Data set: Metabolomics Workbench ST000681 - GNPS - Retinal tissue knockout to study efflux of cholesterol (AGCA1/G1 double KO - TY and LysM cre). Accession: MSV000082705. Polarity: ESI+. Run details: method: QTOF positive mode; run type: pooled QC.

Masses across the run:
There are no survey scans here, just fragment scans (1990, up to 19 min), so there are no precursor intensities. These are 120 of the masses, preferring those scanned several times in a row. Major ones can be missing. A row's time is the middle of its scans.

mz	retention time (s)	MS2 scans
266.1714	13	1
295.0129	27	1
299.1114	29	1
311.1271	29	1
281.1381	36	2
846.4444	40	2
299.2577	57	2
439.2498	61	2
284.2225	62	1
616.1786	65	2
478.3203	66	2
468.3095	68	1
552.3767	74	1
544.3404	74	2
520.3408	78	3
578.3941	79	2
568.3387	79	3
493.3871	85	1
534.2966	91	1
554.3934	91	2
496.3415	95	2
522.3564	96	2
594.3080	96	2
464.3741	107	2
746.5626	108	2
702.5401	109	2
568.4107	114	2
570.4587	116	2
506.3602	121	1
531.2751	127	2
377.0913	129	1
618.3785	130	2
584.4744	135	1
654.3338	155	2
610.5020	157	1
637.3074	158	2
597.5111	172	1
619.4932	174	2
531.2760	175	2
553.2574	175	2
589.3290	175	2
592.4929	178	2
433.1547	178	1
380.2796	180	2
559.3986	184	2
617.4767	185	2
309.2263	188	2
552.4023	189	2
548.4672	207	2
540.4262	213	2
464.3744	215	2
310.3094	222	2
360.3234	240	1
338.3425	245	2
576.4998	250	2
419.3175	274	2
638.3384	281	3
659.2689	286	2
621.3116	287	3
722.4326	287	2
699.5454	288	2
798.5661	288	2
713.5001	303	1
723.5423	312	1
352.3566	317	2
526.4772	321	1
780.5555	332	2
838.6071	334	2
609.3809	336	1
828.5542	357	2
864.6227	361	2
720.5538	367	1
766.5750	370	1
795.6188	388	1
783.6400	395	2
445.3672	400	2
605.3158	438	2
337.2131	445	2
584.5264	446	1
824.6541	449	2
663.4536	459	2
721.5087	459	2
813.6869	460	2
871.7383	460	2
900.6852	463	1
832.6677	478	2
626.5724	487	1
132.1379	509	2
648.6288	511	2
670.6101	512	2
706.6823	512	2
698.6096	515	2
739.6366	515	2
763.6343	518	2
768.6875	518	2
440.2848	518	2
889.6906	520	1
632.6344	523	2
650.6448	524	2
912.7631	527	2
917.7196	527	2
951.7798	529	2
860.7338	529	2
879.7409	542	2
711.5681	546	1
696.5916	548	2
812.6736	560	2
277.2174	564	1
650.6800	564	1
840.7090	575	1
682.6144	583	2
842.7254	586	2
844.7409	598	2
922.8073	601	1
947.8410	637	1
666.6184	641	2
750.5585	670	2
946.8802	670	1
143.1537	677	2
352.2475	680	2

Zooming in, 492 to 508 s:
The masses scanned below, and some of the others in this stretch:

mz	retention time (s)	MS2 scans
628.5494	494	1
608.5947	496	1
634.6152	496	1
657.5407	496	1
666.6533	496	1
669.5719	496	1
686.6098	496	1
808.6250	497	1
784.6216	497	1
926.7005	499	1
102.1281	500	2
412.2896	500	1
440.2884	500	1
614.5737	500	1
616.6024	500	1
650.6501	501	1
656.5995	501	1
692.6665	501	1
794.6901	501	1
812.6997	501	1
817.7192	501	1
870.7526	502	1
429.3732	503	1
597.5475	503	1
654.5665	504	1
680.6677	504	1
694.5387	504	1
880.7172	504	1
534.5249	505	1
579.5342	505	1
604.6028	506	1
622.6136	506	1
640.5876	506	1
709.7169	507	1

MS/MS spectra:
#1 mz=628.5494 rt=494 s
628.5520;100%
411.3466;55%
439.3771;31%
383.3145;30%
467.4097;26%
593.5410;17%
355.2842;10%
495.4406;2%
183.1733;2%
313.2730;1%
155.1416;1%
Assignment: triacylglycerol; TG 34:0; C37H70O6; [M+NH4]+.
Annotated peaks: 355.2842 = C21H39O4+ | 383.3145 = C23H43O4+ | 411.3466 = C25H47O4+ | 439.3771 = C27H51O4+ | 467.4097 = C29H55O4+ | 495.4406 = C31H59O4+

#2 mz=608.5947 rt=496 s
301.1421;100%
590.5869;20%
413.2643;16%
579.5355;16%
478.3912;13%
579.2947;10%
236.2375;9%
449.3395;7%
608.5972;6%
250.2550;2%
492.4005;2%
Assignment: Tentative composition C39H78NO3+. This scan alone may not settle the call. Some main peaks are unassigned, so the spectrum may be mixed.

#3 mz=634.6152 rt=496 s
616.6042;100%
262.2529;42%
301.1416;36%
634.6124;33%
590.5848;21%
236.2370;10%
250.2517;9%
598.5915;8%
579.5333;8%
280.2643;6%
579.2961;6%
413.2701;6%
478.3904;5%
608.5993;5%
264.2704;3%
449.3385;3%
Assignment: The ion is C41H80NO3+.
Annotated peaks: 236.2370 = C16H30N+ | 250.2517 = C17H32N+ | 262.2529 = C18H32N+ | 280.2643 = C18H34NO+ | 590.5848 = C39H76NO2+ | 598.5915 = C41H76NO+ | 608.5993 = C39H78NO3+ | 616.6042 = C41H78NO2+ | 634.6124 = C41H80NO3+ precursor

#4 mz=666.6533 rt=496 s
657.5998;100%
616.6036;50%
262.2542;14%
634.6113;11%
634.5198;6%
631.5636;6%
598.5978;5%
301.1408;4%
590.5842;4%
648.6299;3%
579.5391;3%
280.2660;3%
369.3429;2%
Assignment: Likely inorganic or metal-containing ion.

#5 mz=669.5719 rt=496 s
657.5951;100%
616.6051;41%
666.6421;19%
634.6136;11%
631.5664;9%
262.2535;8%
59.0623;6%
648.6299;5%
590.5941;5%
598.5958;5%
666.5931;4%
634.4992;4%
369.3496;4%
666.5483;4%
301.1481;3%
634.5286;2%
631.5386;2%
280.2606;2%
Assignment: Likely inorganic or metal-containing ion.

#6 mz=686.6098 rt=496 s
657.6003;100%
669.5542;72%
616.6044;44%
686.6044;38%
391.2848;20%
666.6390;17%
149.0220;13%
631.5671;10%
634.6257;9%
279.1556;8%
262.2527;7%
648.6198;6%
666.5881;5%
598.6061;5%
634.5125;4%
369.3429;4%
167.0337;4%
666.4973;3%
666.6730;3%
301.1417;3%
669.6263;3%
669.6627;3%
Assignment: Likely inorganic or metal-containing ion.

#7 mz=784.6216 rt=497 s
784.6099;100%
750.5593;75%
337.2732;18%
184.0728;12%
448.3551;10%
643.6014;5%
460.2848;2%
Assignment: Tentative composition C45H87NO7P+.

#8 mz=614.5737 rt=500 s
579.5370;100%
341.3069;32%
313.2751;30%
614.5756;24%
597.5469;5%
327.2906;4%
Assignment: The ion is C37H76NO5+.
Annotated peaks: 579.5370 = C37H71O4+ | 597.5469 = C37H73O5+ | 614.5756 = C37H76NO5+ precursor

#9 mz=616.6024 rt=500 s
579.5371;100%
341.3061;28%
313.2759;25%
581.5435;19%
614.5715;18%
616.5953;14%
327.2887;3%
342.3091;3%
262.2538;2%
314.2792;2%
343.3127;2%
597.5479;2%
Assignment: Tentative composition C41H78NO2+. This ion alone may not settle the call. Some main peaks are unassigned, so the spectrum may be mixed.

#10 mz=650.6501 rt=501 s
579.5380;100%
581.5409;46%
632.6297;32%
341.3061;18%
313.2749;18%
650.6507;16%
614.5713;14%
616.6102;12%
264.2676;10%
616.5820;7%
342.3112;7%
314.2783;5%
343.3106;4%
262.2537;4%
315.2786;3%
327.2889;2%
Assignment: Tentative composition C42H84NO3+. Some main peaks are unassigned, so the spectrum may be mixed.

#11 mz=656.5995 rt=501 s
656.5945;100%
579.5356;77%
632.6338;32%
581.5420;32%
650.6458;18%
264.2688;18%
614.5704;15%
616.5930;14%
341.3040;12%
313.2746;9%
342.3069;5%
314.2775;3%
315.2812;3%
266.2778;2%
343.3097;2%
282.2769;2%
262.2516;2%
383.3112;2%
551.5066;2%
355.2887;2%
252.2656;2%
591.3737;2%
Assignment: A weak lead: Cer 41:2;O2, C41H79NO3, [M+Na]+. This ion alone may not settle the call.
Annotated peaks: 264.2688 = C18H34N+ | 313.2746 = C19H37O3+ | 341.3040 = C21H41O3+ | 656.5945 = C41H79NNaO3+ precursor

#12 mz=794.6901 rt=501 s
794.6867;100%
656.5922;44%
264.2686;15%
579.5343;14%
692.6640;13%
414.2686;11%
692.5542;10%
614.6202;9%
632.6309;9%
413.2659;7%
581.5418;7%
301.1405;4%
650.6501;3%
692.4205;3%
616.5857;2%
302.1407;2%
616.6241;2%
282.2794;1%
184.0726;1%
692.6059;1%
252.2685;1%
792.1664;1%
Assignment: Likely the lipid HexCer 42:1;O2 (C48H93NO8, [M+H-H2O]+).
Annotated peaks: 264.2686 = C18H34N+ | 413.2659 = C26H37O4+ | 579.5343 = C37H71O4+ | 614.6202 = C42H80NO+ | 616.5857 = C37H78NO5+ | 632.6309 = C42H82NO2+ | 692.5542 = C42H76O7+• | 794.6867 = C48H92NO7+ precursor

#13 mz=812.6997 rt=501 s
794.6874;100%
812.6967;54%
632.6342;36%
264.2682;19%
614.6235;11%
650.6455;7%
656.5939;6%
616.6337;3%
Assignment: Comes out with scan 12, and together they fit one molecule, C48H93NO8, as [M+H-H2O]+ there and [M+H]+ here. So this ion is probably C48H94NO8+.
Annotated peaks: 264.2682 = C18H34N+ | 614.6235 = C42H80NO+ | 632.6342 = C42H82NO2+ | 650.6455 = C42H84NO3+ | 794.6874 = C48H92NO7+ | 812.6967 = C48H94NO8+ precursor

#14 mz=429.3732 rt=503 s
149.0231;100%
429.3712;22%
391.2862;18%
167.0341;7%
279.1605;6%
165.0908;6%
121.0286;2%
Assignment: The ion is C29H49O2+. This scan alone may not settle the call. Some main peaks are unassigned, so the spectrum may be mixed.

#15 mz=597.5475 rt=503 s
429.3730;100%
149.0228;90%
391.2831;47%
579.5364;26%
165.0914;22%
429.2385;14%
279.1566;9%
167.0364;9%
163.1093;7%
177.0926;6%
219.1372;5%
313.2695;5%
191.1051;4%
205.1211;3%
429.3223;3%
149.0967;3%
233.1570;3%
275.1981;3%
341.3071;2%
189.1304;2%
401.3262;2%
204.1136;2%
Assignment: Tentative composition C37H73O5+. Some main peaks are unassigned, so the spectrum may be mixed.

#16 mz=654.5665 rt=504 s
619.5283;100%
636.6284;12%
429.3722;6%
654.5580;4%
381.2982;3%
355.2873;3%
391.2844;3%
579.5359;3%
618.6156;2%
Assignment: Tentative composition C39H76NO6+.
Annotated peaks: 619.5283 = C39H71O5+ | 654.5580 = C39H76NO6+ precursor

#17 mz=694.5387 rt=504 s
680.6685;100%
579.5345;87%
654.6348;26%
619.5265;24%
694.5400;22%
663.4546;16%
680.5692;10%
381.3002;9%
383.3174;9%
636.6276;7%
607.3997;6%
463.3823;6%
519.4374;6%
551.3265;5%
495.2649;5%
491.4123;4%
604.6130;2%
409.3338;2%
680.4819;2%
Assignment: The ion is C37H77NO8P+. Some main peaks are unassigned, so the spectrum may be mixed.

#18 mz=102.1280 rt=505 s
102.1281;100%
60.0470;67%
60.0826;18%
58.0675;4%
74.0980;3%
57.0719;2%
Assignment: Tentative composition C6H16N+.

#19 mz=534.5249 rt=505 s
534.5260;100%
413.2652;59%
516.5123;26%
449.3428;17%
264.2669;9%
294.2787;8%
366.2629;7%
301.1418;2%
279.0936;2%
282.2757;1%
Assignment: Tentative composition C35H68NO2+. This scan alone may not settle the call.

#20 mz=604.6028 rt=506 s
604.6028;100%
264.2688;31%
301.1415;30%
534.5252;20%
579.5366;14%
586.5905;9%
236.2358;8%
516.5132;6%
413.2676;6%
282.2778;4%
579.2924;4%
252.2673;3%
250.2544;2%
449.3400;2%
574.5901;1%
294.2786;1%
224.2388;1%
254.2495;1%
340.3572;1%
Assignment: Tentative composition C40H78NO2+.
Annotated peaks: 236.2358 = C16H30N+ | 252.2673 = C17H34N+ | 264.2688 = C18H34N+ | 282.2778 = C18H36NO+ | 516.5132 = C35H66NO+ | 534.5252 = C35H68NO2+ | 586.5905 = C40H76NO+ | 604.6028 = C40H78NO2+ precursor

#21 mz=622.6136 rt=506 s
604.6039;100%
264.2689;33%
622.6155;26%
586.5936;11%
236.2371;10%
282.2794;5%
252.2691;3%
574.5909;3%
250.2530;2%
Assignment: [M+H]+ of Cer 40:1;O2, C40H79NO3 (rule-based lipid annotation).
Annotated peaks: 236.2371 = C16H30N+ | 264.2689 = C18H34N+ | 282.2794 = C18H36NO+ | 586.5936 = C40H76NO+ | 604.6039 = C40H78NO2+ | 622.6155 = C40H80NO3+ precursor

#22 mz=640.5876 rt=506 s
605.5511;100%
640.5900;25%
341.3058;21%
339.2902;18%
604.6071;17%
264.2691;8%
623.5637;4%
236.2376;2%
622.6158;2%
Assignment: The fragments point to diacylglycerol: DG 18:0_18:1, C39H74O5, [M+NH4]+.
Annotated peaks: 264.2691 = C18H34N+ | 339.2902 = C21H39O3+ | 341.3058 = C21H41O3+ | 605.5511 = C39H73O4+ | 623.5637 = C39H75O5+ | 640.5900 = C39H78NO5+ precursor

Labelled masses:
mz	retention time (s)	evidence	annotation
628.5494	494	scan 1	TG 34:0, C37H70O6 [M+NH4]+
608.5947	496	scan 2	tentatively C39H78NO3+ (the spectrum may be mixed)
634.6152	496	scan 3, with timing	probably [M+H]+ of the molecule that gives 656.5995 (tentatively Cer 41:2;O2)
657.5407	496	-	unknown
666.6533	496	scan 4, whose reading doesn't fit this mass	unknown
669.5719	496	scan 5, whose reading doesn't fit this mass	unknown
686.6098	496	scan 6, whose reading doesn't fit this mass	unknown
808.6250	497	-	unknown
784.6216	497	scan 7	tentatively C45H87NO7P+
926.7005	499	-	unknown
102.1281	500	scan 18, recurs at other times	tentatively C6H16N+ (perhaps background, or a peak's tail)
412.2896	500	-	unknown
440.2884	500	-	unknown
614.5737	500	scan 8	C37H76NO5+
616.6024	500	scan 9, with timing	probably [M+H-H2O]+ of the molecule that gives 656.5995 (tentatively Cer 41:2;O2)
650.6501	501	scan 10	tentatively C42H84NO3+ (the spectrum may be mixed)
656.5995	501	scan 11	tentatively Cer 41:2;O2, C41H79NO3 [M+Na]+
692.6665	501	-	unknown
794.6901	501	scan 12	likely HexCer 42:1;O2, C48H93NO8 [M+H-H2O]+
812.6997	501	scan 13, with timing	probably [M+H]+ of the molecule that gives 794.6901 (likely HexCer 42:1;O2)
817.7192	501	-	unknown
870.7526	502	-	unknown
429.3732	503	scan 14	probably C29H49O2+ (the spectrum may be mixed)
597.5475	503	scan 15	tentatively C37H73O5+ (the spectrum may be mixed)
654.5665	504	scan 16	tentatively C39H76NO6+
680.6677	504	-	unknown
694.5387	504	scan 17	probably C37H77NO8P+ (the spectrum may be mixed)
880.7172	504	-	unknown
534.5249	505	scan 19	tentatively C35H68NO2+
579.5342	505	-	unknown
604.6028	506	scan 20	tentatively C40H78NO2+
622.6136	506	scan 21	Cer 40:1;O2, C40H79NO3 [M+H]+
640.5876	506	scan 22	DG 18:0_18:1, C39H74O5 [M+NH4]+
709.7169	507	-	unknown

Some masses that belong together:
- At 501 s, 3 masses probably come from one molecule, tentatively Cer 41:2;O2 (C41H79NO3): 656.5995 [M+Na]+, 634.6152 [M+H]+ and 616.6024 [M+H-H2O]+.
- At 501 s, 2 masses probably come from one molecule, likely HexCer 42:1;O2 (C48H93NO8): 794.6901 [M+H-H2O]+ and 812.6997 [M+H]+.